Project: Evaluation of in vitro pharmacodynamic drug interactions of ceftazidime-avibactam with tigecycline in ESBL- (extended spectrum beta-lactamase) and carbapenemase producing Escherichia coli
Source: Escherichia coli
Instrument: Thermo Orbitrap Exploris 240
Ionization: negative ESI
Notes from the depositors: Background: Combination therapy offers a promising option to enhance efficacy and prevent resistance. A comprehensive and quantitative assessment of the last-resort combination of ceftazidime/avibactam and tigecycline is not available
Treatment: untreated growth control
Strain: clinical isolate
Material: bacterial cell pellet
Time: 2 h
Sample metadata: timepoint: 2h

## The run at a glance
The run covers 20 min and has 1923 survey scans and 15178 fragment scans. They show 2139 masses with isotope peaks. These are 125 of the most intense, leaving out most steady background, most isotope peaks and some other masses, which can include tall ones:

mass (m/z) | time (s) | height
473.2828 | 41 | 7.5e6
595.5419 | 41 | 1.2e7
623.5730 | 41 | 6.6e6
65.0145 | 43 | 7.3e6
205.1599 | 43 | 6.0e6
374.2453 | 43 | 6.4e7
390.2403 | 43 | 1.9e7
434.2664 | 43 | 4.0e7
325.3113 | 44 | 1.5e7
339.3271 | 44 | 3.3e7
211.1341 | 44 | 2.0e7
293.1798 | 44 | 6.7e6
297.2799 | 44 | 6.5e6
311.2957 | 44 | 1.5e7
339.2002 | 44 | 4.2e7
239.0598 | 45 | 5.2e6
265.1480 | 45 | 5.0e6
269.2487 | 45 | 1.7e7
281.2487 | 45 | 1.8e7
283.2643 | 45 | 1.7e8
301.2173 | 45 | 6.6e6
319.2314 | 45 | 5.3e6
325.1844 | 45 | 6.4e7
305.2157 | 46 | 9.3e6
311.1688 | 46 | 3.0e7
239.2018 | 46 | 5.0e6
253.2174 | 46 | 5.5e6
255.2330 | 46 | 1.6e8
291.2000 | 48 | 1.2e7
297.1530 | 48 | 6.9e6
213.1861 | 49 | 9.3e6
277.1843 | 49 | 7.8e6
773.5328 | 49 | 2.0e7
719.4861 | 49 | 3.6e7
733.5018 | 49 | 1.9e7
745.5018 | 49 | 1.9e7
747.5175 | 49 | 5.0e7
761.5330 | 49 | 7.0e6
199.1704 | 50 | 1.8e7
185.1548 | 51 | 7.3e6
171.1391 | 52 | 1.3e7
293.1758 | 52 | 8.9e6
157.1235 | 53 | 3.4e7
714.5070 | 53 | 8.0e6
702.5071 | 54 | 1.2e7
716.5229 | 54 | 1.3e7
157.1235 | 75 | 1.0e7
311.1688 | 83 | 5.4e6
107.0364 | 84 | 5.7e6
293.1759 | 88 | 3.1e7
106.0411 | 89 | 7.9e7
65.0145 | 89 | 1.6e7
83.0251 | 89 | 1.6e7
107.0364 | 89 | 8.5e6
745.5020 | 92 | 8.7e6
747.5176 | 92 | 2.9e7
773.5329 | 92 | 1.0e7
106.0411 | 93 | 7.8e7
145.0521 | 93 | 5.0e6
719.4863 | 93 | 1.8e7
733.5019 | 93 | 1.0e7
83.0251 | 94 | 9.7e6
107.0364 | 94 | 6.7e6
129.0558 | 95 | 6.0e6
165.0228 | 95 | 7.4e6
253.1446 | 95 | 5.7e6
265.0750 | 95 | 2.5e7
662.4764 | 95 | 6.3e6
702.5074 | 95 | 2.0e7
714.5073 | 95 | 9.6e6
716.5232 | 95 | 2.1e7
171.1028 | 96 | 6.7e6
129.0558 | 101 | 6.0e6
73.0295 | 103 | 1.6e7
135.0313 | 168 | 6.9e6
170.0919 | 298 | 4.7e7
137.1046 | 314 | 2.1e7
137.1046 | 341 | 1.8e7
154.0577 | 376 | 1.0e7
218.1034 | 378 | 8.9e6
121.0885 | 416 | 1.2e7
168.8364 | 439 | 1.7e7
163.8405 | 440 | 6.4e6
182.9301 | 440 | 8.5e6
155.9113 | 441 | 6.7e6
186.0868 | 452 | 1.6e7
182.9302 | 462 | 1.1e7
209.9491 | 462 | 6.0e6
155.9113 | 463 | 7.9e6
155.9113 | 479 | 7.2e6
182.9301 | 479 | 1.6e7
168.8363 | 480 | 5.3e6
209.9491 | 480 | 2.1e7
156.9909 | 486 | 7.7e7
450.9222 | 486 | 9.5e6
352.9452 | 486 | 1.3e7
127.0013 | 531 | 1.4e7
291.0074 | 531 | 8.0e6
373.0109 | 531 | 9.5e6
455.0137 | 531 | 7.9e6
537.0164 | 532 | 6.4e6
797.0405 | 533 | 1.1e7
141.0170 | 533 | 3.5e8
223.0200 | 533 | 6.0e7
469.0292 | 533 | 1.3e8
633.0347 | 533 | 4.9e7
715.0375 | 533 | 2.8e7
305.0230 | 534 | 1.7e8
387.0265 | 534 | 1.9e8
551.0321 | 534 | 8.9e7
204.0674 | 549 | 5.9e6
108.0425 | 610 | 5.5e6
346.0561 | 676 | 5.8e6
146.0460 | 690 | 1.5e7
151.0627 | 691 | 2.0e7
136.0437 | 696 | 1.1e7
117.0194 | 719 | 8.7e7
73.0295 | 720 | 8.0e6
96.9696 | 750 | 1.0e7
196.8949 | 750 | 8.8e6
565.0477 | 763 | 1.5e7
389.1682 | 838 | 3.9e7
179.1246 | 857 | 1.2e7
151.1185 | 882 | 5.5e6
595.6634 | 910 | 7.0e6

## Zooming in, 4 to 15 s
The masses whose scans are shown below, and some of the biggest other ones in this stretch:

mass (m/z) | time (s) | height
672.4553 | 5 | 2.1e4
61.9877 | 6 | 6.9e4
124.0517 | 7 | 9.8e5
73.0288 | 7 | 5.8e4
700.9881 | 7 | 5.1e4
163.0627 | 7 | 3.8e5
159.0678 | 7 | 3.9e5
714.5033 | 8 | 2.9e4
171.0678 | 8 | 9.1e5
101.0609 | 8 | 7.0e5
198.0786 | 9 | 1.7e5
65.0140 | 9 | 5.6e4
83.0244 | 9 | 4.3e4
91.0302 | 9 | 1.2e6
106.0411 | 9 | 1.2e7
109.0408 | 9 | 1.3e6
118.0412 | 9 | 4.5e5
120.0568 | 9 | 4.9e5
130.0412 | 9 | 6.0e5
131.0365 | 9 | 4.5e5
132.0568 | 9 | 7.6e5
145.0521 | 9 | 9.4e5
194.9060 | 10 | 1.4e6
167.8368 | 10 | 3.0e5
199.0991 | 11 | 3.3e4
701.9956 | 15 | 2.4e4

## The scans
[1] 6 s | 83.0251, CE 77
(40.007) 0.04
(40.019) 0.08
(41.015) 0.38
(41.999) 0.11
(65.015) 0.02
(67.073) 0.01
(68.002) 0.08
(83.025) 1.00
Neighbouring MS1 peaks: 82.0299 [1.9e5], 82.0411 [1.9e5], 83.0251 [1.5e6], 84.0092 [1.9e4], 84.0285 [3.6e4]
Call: The ion is C3H3N2O-. (p = 1.00).
Peaks: 40.019: C2H2N-; 41.999: CNO-; 65.015: C3HN2-; 68.002: C2N2O-•; 83.025: C3H3N2O- (precursor)

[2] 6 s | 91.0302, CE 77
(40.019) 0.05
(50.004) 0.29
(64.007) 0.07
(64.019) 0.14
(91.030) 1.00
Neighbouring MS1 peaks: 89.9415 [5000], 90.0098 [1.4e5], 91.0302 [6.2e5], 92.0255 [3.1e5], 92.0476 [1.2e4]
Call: Ion C5H3N2-, likely [M-H]- of C5H4N2; structure open. (p = 0.98).
Structure candidates for C5H4N2 [M-H]-, most likely first: Pyrrole-2-carbonitrile, N#Cc1ccc[nH]1 (0.08); 1H-pyrrole-3-carbonitrile, N#Cc1cc[nH]c1 (0.06); other (0.86)
Peaks: 50.004: C3N-; 64.007: C3N2-•; 64.019: C4H2N-; 91.030: C5H3N2- (precursor)

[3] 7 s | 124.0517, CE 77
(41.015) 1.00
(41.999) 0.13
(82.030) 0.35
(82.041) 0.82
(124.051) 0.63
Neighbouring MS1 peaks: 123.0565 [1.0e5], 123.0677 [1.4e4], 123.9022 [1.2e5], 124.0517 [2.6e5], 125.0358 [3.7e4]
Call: The ion is C5H6N3O-. (p = 1.00).
Peaks: 41.999: CNO-; 82.030: C4H4NO-; 82.041: C3H4N3-; 124.051: C5H6N3O- (precursor)

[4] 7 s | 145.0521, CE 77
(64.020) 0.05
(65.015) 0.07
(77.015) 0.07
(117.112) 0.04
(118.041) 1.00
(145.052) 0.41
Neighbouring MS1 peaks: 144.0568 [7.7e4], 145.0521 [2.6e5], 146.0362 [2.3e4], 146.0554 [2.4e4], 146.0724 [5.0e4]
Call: Ion C7H5N4-, likely [M-H]- of C7H6N4; structure open. (p = 0.99).
Peaks: 64.020: C4H2N-; 65.015: C3HN2-; 77.015: C4HN2-; 118.041: C6H4N3-; 145.052: C7H5N4- (precursor)

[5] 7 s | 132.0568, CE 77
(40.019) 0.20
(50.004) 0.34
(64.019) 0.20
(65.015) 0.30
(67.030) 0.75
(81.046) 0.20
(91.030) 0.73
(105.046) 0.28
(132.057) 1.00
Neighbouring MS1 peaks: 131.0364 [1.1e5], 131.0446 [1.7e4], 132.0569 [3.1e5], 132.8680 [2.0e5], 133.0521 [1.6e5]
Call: The ion is C7H6N3-. (p = 1.00).
Peaks: 40.019: C2H2N-; 50.004: C3N-; 64.019: C4H2N-; 65.015: C3HN2-; 67.030: C3H3N2-; 91.030: C5H3N2-; 105.046: C6H5N2-; 132.057: C7H6N3- (precursor)

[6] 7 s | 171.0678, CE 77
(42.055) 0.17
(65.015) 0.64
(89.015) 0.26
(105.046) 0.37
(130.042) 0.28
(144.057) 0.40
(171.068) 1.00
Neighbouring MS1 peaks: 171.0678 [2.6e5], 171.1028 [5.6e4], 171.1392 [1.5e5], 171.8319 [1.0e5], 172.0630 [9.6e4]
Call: The ion is C9H7N4-. (p = 1.00).
Peaks: 65.015: C3HN2-; 105.046: C6H5N2-; 144.057: C8H6N3-; 171.068: C9H7N4- (precursor)

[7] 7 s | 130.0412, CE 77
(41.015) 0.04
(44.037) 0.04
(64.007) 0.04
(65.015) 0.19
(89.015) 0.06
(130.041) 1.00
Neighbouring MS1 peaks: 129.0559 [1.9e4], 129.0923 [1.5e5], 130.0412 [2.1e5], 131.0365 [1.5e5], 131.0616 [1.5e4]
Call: The ion is C7H4N3-. (p = 1.00).
Peaks: 64.007: C3N2-•; 65.015: C3HN2-; 130.041: C7H4N3- (precursor)

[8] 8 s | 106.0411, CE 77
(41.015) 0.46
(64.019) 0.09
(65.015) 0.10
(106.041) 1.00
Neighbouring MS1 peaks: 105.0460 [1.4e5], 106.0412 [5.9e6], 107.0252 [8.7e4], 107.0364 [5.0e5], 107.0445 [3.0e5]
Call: Ion C5H4N3-, likely [M-H]- of C5H5N3; structure open. (p = 0.90).
Structure candidates for C5H5N3 [M-H]-, most likely first: 5-ethynyl-1H-imidazol-2-amine, C#Cc1cnc(N)[nH]1 (0.11); CC(CC#N)=NC#N (in silico) (0.04); other (0.85)
Peaks: 64.019: C4H2N-; 65.015: C3HN2-; 106.041: C5H4N3- (precursor)

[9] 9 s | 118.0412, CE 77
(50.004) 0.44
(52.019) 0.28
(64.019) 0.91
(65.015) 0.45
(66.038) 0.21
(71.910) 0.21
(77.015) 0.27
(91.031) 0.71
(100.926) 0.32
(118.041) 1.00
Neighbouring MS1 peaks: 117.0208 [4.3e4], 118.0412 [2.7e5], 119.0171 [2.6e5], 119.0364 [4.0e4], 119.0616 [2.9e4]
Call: The ion is C6H4N3-. (p = 1.00).
Peaks: 50.004: C3N-; 52.019: C3H2N-; 64.019: C4H2N-; 65.015: C3HN2-; 77.015: C4HN2-; 91.031: C5H3N2-; 118.041: C6H4N3- (precursor)

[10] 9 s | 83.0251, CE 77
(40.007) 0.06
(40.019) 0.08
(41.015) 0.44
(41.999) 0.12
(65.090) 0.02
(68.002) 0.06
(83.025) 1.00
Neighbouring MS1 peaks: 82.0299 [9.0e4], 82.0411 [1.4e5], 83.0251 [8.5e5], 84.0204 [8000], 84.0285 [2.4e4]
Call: Ion C3H3N2O-, likely [M-H]- of C3H4N2O; structure open. (p = 0.98).
Structure candidates for C3H4N2O [M-H]-, most likely first: N-cyanoacetamide, CC(=O)NC#N (0.25); other (0.75)
Peaks: 40.019: C2H2N-; 41.999: CNO-; 68.002: C2N2O-•; 83.025: C3H3N2O- (precursor)

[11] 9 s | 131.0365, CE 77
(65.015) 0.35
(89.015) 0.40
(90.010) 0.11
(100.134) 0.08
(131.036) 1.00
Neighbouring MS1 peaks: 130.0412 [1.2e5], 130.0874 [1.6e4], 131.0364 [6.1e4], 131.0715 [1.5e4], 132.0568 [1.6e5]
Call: The ion is C6H3N4-. (p = 0.97).
Peaks: 65.015: C3HN2-; 90.010: C4N3-; 131.036: C6H3N4- (precursor)

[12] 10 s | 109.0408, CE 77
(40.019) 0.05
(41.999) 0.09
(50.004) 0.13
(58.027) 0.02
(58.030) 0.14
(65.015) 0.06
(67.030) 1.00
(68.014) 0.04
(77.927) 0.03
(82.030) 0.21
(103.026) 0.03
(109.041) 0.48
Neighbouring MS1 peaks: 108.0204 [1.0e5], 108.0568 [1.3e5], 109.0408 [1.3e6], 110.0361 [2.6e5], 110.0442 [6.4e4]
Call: Ion C5H5N2O-, likely [M-H]- of C5H6N2O; structure open. (p = 0.99).
Structure candidates for C5H6N2O [M-H]-, most likely first: N-[(Z)-2-cyanoethenyl]acetamide, CC(=O)NC=CC#N (0.30); N-(1-cyanoethenyl)acetamide, C=C(C#N)NC(C)=O (0.08); other (0.62)
Peaks: 40.019: C2H2N-; 41.999: CNO-; 50.004: C3N-; 65.015: C3HN2-; 67.030: C3H3N2-; 68.014: C3H2NO-; 82.030: C4H4NO-; 109.041: C5H5N2O- (precursor)

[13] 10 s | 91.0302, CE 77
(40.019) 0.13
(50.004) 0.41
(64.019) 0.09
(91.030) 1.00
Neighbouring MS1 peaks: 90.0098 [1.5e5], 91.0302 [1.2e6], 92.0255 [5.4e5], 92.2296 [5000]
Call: The ion is C5H3N2-. (p = 1.00).
Peaks: 50.004: C3N-; 64.019: C4H2N-; 91.030: C5H3N2- (precursor)

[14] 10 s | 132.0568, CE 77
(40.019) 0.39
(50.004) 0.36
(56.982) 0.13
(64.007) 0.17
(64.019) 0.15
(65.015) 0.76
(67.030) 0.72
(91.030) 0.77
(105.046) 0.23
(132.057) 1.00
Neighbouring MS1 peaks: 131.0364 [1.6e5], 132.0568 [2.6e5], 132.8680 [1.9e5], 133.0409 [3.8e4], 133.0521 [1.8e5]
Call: The ion is C7H6N3-. (p = 1.00).
Peaks: 40.019: C2H2N-; 50.004: C3N-; 64.007: C3N2-•; 64.019: C4H2N-; 65.015: C3HN2-; 67.030: C3H3N2-; 91.030: C5H3N2-; 105.046: C6H5N2-; 132.057: C7H6N3- (precursor)

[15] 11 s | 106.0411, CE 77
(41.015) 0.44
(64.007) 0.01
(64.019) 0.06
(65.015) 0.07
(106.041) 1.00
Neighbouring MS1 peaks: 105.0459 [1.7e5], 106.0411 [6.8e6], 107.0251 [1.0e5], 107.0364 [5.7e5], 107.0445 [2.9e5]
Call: Ion C5H4N3-, likely [M-H]- of C5H5N3; structure open. (p = 0.90).
Structure candidates for C5H5N3 [M-H]-, most likely first: 5-ethynyl-1H-imidazol-2-amine, C#Cc1cnc(N)[nH]1 (0.11); CC(CC#N)=NC#N (in silico) (0.04); other (0.85)
Peaks: 64.019: C4H2N-; 65.015: C3HN2-; 106.041: C5H4N3- (precursor)

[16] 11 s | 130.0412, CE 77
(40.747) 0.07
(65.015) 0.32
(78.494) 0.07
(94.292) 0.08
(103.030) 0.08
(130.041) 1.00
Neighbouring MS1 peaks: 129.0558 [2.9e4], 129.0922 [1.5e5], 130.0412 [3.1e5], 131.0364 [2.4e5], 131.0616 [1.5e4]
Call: Ion C7H4N3-, likely [M-H]- of C7H5N3; structure open. (p = 0.99).
Peaks: 65.015: C3HN2-; 130.041: C7H4N3- (precursor)

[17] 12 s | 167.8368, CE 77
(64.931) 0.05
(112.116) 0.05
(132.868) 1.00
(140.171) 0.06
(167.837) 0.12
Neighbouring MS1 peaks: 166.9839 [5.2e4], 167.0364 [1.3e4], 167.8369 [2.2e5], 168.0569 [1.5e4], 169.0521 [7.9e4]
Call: Reads as inorganic or metal-containing ion. (p = 0.65)

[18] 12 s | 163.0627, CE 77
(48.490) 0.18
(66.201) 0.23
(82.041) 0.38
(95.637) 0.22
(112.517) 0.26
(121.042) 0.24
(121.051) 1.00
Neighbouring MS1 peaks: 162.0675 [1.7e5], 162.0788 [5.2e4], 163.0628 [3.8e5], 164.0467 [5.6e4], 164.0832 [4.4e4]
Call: Ion C7H7N4O-, likely [M-H]- of C7H8N4O; structure open. A better scan would help confirm this. (p = 0.83).
Peaks: 82.041: C3H4N3-; 121.051: C5H5N4-

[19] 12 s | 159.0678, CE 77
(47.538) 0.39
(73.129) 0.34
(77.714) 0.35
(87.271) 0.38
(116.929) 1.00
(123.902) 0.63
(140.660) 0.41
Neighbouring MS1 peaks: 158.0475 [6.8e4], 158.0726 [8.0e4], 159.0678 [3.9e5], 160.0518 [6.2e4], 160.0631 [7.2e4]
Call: The ion is C8H7N4-. A better scan would help confirm this. Much of the strong signal is not assigned to this ion.

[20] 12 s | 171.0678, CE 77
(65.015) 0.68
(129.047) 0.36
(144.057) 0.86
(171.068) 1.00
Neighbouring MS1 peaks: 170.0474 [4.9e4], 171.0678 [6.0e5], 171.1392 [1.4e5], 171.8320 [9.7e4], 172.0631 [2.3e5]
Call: Ion C9H7N4-, likely [M-H]- of C9H8N4; structure open. (p = 0.97).
Peaks: 65.015: C3HN2-; 129.047: C8H5N2-; 144.057: C8H6N3-; 171.068: C9H7N4- (precursor)

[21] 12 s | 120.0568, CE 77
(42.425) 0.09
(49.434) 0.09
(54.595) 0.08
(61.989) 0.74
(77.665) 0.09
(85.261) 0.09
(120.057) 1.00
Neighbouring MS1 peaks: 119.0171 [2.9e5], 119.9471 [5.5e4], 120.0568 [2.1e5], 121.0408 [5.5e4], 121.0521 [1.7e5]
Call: The ion is C6H6N3-. A better scan would help confirm this.

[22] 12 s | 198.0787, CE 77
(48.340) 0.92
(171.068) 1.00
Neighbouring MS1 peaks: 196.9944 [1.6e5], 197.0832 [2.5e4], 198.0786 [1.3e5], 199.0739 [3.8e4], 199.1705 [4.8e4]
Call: Ion C10H8N5-, likely [M-H]- of C10H9N5; structure open. A better scan would help confirm this. (p = 0.87).
Peaks: 171.068: C9H7N4-

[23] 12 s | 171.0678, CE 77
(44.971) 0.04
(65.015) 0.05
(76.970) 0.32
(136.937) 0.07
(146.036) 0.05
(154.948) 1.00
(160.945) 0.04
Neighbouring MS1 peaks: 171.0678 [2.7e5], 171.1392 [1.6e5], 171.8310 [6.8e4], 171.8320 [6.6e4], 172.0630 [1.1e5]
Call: The ion is C9H7N4-. A better scan would help confirm this. Much of the strong signal is not assigned to this ion.

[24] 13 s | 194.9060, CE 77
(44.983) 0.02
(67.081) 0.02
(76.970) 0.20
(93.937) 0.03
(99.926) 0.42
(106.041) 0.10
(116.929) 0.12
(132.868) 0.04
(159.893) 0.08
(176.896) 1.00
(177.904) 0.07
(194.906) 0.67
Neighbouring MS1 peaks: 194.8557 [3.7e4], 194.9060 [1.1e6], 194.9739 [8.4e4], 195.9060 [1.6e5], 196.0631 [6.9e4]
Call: Reads as inorganic or metal-containing ion. (p = 0.80)

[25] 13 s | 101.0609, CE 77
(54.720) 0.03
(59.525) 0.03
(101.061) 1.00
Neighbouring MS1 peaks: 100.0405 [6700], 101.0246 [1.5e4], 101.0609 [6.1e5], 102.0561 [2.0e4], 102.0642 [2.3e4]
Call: Ion formula probably C5H9O2-. A better scan would help confirm this.

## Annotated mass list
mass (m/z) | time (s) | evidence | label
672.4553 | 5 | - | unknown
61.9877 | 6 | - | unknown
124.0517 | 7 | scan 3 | C5H6N3O-
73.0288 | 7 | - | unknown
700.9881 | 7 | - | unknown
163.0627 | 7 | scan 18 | probably C7H8N4O [M-H]-
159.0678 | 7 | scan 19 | probably C8H7N4- (the spectrum may be mixed)
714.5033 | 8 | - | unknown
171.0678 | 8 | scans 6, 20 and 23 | probably C9H8N4 [M-H]-
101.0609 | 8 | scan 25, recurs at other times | tentatively C5H9O2- (perhaps background, or a peak's tail)
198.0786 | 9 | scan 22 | probably C10H9N5 [M-H]-
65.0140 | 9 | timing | probably [M-H-H2O]- of the molecule that gives 83.0244 (C3H4N2O)
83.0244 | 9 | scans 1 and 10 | probably C3H4N2O [M-H]-
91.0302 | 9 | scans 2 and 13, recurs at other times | probably C5H4N2 [M-H]- (perhaps background, or a peak's tail)
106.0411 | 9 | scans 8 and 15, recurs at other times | probably C5H5N3 [M-H]- (perhaps background, or a peak's tail)
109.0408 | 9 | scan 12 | probably C5H6N2O [M-H]-
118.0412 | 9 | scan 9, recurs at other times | C6H4N3- (perhaps background, or a peak's tail)
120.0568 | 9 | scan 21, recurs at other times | probably C6H6N3- (perhaps background, or a peak's tail)
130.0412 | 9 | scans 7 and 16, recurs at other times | probably C7H5N3 [M-H]- (perhaps background, or a peak's tail)
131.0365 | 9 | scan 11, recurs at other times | C6H3N4- (perhaps background, or a peak's tail)
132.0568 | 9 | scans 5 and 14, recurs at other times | C7H6N3- (perhaps background, or a peak's tail)
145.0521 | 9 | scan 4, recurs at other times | probably C7H6N4 [M-H]- (perhaps background, or a peak's tail)
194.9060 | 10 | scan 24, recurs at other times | probably an inorganic or metal-containing ion (perhaps background, or a peak's tail)
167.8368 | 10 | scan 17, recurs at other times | probably an inorganic or metal-containing ion (perhaps background, or a peak's tail)
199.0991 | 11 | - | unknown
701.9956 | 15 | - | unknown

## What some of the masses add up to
- At 9 s, 2 masses probably come from one molecule, C3H4N2O: 83.0244 [M-H]- and 65.0140 [M-H-H2O]-.